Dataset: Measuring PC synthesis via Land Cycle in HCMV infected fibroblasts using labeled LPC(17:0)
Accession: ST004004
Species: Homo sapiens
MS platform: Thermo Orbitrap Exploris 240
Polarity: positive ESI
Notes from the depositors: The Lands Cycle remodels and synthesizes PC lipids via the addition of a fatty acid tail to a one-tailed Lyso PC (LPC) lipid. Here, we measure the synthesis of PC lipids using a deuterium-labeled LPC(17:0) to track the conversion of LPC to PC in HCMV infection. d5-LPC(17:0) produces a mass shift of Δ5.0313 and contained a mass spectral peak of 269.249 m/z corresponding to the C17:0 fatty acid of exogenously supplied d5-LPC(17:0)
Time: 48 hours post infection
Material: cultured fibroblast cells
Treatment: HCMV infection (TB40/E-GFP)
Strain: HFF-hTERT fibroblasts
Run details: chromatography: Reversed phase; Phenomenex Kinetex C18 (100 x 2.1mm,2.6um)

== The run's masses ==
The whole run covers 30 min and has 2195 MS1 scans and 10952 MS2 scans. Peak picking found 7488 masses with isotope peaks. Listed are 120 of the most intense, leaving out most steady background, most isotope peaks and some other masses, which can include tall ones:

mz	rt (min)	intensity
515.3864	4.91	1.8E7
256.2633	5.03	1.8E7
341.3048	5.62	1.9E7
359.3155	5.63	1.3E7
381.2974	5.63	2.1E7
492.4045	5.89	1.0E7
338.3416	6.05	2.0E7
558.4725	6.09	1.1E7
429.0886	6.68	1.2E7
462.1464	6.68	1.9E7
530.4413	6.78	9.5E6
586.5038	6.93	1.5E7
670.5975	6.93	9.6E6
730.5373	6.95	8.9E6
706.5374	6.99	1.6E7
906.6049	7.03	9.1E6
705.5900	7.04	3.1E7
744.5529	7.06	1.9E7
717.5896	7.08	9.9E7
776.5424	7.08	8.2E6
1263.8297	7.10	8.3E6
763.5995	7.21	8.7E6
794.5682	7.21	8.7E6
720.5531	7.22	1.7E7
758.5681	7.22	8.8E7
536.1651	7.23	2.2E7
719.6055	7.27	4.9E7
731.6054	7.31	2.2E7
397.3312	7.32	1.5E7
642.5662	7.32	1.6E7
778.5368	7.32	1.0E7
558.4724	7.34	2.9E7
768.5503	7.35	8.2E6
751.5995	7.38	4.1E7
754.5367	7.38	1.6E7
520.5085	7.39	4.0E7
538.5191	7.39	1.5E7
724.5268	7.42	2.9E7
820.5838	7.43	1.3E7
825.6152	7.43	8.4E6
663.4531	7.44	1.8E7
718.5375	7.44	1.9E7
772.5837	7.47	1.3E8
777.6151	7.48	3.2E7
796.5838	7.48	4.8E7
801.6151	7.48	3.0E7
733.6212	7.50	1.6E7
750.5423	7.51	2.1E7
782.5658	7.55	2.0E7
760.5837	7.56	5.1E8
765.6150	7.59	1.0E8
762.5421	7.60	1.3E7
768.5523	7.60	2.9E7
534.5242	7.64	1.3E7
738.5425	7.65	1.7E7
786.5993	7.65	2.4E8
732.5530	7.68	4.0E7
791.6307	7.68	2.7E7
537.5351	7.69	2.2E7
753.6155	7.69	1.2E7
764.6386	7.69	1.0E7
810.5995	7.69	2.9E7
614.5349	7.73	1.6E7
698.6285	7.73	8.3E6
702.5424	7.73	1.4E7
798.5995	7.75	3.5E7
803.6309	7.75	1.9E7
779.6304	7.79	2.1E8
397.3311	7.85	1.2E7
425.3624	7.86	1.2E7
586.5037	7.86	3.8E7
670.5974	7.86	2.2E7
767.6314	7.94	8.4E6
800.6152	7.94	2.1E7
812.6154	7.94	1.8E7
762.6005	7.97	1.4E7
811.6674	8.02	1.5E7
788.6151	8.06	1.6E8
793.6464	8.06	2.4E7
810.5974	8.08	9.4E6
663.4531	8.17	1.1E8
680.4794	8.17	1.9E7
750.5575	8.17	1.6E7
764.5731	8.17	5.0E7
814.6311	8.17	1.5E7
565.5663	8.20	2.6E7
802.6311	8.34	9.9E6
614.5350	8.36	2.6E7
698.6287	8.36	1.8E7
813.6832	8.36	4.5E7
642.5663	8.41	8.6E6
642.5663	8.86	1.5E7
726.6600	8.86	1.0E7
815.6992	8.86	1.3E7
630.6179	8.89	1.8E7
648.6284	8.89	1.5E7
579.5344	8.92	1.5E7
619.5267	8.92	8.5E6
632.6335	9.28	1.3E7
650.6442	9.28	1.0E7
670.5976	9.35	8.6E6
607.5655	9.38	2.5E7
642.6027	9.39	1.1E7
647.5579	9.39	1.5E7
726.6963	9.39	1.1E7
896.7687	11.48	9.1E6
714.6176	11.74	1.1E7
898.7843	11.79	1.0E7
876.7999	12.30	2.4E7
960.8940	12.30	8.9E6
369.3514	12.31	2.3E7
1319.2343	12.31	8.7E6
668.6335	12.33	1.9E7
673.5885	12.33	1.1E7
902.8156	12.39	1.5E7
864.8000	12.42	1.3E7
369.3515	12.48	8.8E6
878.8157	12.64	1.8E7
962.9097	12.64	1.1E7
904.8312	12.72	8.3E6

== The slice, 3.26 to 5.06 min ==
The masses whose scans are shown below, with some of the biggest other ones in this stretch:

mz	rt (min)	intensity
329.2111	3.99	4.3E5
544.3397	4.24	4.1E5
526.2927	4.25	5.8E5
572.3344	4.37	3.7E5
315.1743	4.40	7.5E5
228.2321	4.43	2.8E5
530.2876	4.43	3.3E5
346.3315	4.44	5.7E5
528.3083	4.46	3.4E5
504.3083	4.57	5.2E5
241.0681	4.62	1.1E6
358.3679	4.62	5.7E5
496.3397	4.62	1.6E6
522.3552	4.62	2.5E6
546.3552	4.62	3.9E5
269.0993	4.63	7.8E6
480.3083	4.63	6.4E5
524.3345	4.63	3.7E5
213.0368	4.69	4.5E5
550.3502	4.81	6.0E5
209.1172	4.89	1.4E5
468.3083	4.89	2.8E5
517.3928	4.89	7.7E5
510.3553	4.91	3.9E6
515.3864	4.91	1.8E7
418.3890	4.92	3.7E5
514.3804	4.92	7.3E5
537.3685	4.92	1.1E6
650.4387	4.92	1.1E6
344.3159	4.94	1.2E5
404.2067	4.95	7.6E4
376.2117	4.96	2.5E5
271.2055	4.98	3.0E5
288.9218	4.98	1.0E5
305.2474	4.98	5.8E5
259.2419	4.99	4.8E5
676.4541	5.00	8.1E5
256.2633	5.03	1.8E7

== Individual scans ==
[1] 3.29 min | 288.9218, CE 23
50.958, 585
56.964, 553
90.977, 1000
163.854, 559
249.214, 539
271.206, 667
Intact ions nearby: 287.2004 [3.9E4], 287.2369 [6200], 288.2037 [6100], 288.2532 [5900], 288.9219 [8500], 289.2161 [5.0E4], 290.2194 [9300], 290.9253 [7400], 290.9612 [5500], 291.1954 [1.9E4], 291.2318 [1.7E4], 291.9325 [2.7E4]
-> Likely inorganic or metal-containing ion. The spectrum may be mixed.

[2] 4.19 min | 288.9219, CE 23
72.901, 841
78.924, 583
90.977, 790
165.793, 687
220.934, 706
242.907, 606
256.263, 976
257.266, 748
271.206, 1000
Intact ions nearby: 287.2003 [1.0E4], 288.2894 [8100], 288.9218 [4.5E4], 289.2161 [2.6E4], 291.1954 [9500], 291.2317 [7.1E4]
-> Likely inorganic or metal-containing ion.

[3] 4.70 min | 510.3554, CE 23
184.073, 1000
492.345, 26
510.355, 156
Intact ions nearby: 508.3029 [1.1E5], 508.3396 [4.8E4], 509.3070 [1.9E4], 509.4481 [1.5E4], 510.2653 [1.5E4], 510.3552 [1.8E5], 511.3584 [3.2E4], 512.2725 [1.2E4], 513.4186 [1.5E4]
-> Composition C25H53NO7P+; not identified further. Likely class: Glycerophospholipids.
Peak assignments: 510.355 C25H53NO7P+ precursor | 184.073 C5H15NO4P+

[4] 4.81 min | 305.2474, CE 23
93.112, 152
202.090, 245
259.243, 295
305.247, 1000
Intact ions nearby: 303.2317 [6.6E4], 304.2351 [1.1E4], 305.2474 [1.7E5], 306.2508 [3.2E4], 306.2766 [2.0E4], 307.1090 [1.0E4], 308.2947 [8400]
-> Composition C20H33O2+; not identified further.

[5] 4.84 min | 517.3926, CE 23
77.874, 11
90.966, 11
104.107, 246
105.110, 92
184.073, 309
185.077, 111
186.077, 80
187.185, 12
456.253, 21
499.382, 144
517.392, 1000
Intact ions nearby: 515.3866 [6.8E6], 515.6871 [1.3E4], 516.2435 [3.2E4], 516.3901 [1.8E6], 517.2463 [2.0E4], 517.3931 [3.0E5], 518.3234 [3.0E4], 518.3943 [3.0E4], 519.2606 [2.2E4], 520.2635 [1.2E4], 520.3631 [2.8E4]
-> Mass differences fit H2O to 499.382. No confident formula. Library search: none.

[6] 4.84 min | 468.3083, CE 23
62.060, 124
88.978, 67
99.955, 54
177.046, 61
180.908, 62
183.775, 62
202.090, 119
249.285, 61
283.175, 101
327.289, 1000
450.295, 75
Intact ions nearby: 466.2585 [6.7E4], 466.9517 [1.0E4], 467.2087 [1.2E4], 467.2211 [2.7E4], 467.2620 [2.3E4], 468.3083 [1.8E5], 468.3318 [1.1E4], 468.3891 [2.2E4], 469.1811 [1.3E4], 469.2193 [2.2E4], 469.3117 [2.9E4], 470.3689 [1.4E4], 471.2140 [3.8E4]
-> LPE 17:0, C22H46NO7P, [M+H]+; lysophosphatidylethanolamine by its class-specific fragments.
Peak assignments: 327.289 C20H39O3+ | 62.060 C2H8NO+

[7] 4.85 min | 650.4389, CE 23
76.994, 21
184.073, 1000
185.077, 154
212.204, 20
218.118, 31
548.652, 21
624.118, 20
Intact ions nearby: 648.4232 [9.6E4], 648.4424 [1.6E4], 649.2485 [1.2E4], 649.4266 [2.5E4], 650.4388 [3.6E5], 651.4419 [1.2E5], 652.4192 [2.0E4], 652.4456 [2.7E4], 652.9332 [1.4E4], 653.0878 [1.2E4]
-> Likely formula C33H64NO9P ([M+H]+, ion C33H65NO9P+). Likely class: Glycerophospholipids.
Peak assignments: 184.073 C5H15NO4P+

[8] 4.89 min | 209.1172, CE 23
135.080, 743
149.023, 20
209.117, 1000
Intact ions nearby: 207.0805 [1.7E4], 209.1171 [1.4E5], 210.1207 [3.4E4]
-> Composition C12H17O3+; not identified further.
Structure candidates for C12H16O3 [M+H]+, most likely first: ethyl 2-(4-methoxyphenyl)propanoate, CCOC(=O)C(C)c1ccc(OC)cc1 (15%) | not listed (85%)
Peak assignments: 209.117 C12H17O3+ precursor | 135.080 C9H11O+ (C3H6O2 lost)

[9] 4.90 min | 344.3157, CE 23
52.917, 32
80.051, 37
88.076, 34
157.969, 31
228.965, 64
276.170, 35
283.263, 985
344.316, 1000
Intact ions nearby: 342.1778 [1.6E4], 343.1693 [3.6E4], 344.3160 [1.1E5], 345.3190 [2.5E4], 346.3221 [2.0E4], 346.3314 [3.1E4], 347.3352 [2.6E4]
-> Composition C20H42NO3+; not identified further. Likely class: Fatty Acyls.
Peak assignments: 344.316 C20H42NO3+ precursor | 283.263 C18H35O2+ (C2H7NO lost)

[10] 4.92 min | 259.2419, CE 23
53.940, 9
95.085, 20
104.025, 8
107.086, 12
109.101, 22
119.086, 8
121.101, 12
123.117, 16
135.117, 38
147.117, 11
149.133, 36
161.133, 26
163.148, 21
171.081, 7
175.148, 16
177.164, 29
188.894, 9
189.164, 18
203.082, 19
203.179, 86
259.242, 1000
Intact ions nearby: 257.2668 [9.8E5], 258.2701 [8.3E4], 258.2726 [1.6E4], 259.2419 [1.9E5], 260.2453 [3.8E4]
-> Comes out with scan 4, which has this ion among its fragments, so it may be a piece broken off in the ion source. Without that clue: Composition C19H31+; not identified further.
Peak assignments: 259.242 C19H31+ precursor | 203.179 C15H23+ (C4H8 lost) | 189.164 C14H21+ (C5H10 lost) | 177.164 C13H21+ (C6H10 lost) | 175.148 C13H19+ (C6H12 lost) | 163.148 C12H19+ (C7H12 lost) | 161.133 C12H17+ (C7H14 lost) | 149.133 C11H17+ | 147.117 C11H15+ | 135.117 C10H15+ | 123.117 C9H15+ | 121.101 C9H13+ | 119.086 C9H11+ | 109.101 C8H13+ | 107.086 C8H11+ | 95.085 C7H11+

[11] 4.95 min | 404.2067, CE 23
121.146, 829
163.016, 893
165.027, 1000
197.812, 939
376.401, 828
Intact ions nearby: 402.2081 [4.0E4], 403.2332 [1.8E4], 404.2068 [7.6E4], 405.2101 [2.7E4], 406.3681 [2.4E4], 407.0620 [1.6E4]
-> Tentative composition C22H30NO6+.

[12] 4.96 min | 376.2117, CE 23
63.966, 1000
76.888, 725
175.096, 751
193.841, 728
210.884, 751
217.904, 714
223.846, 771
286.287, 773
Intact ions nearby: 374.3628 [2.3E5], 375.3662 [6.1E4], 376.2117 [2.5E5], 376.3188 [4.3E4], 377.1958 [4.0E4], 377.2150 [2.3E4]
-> Tentative composition C21H30NO5+. A better scan would help confirm this.

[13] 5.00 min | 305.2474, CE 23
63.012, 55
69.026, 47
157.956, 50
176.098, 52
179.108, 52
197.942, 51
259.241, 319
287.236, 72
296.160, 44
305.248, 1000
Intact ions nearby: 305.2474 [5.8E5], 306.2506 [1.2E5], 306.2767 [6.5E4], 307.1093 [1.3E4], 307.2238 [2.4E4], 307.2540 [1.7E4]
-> Composition C20H33O2+; not identified further.
Structure candidates for C20H32O2 [M+H]+, most likely first: 8-Abietenic acid, CC(C)C1CCC2=C(CCC3C(C)(C(=O)O)CCCC23C)C1 (20%) | 8(14)-Abietenic acid, CC(C)C1C=C2CCC3C(C)(C(=O)O)CCCC3(C)C2CC1 (7%) | CCC1(C)CCC2(C)C(CCC3C4(C)CCCC32OC4=O)C1 (5%) | not listed (68%)
Peak assignments: 305.248 C20H33O2+ precursor | 287.236 C20H31O+ (H2O lost) | 259.241 C19H31+ (CH2O2 lost) | 179.108 C11H15O2+

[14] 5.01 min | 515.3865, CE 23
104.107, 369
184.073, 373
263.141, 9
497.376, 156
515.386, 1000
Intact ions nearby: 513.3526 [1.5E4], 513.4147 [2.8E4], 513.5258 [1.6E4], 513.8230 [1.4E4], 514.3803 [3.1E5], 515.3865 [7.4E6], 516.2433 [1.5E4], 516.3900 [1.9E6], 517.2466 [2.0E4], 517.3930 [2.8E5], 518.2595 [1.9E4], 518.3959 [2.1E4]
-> Mass differences fit H2O to 497.376. Candidate ion formulas, none certain: C28H55N2O4S+ 0.46. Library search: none.

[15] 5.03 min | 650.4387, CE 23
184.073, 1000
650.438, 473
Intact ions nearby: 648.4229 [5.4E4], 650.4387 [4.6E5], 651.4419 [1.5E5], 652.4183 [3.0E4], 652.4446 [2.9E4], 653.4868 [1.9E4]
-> Composition C33H65NO9P+; not identified further. Likely class: Glycerophospholipids. A better scan would help confirm this.
Peak assignments: 650.438 C33H65NO9P+ precursor | 184.073 C5H15NO4P+

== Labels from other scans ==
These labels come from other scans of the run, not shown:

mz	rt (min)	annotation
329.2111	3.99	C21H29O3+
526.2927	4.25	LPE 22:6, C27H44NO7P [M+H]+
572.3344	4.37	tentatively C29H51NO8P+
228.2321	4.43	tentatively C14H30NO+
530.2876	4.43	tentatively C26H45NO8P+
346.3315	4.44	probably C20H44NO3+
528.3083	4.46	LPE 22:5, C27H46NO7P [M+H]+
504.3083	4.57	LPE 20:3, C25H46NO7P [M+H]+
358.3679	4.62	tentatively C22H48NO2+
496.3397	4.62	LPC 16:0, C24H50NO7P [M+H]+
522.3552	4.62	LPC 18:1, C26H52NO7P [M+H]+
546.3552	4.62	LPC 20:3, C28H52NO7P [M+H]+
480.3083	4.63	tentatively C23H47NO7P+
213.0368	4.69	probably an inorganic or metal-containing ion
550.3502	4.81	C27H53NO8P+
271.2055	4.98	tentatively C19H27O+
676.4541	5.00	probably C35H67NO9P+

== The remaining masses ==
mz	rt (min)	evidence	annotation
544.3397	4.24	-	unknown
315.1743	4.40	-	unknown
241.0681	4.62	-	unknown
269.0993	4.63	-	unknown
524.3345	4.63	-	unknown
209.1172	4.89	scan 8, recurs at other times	C12H17O3+ (perhaps background, or a peak's tail)
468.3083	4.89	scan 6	LPE 17:0, C22H46NO7P [M+H]+
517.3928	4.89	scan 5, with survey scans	probably an isotope peak of 515.3864
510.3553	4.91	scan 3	C25H53NO7P+
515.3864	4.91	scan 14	unknown
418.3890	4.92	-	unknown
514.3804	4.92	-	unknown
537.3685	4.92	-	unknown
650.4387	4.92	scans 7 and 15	probably C33H64NO9P [M+H]+
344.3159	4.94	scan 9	C20H42NO3+
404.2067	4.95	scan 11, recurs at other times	tentatively C22H30NO6+ (perhaps background, or a peak's tail)
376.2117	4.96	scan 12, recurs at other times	tentatively C21H30NO5+ (perhaps background, or a peak's tail)
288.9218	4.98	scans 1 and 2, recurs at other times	probably an inorganic or metal-containing ion (perhaps background, or a peak's tail)
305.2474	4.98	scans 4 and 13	probably C20H33O2+
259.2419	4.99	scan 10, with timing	C19H31+, probably an in-source fragment of the molecule that gives 305.2474 (C20H33O2+)
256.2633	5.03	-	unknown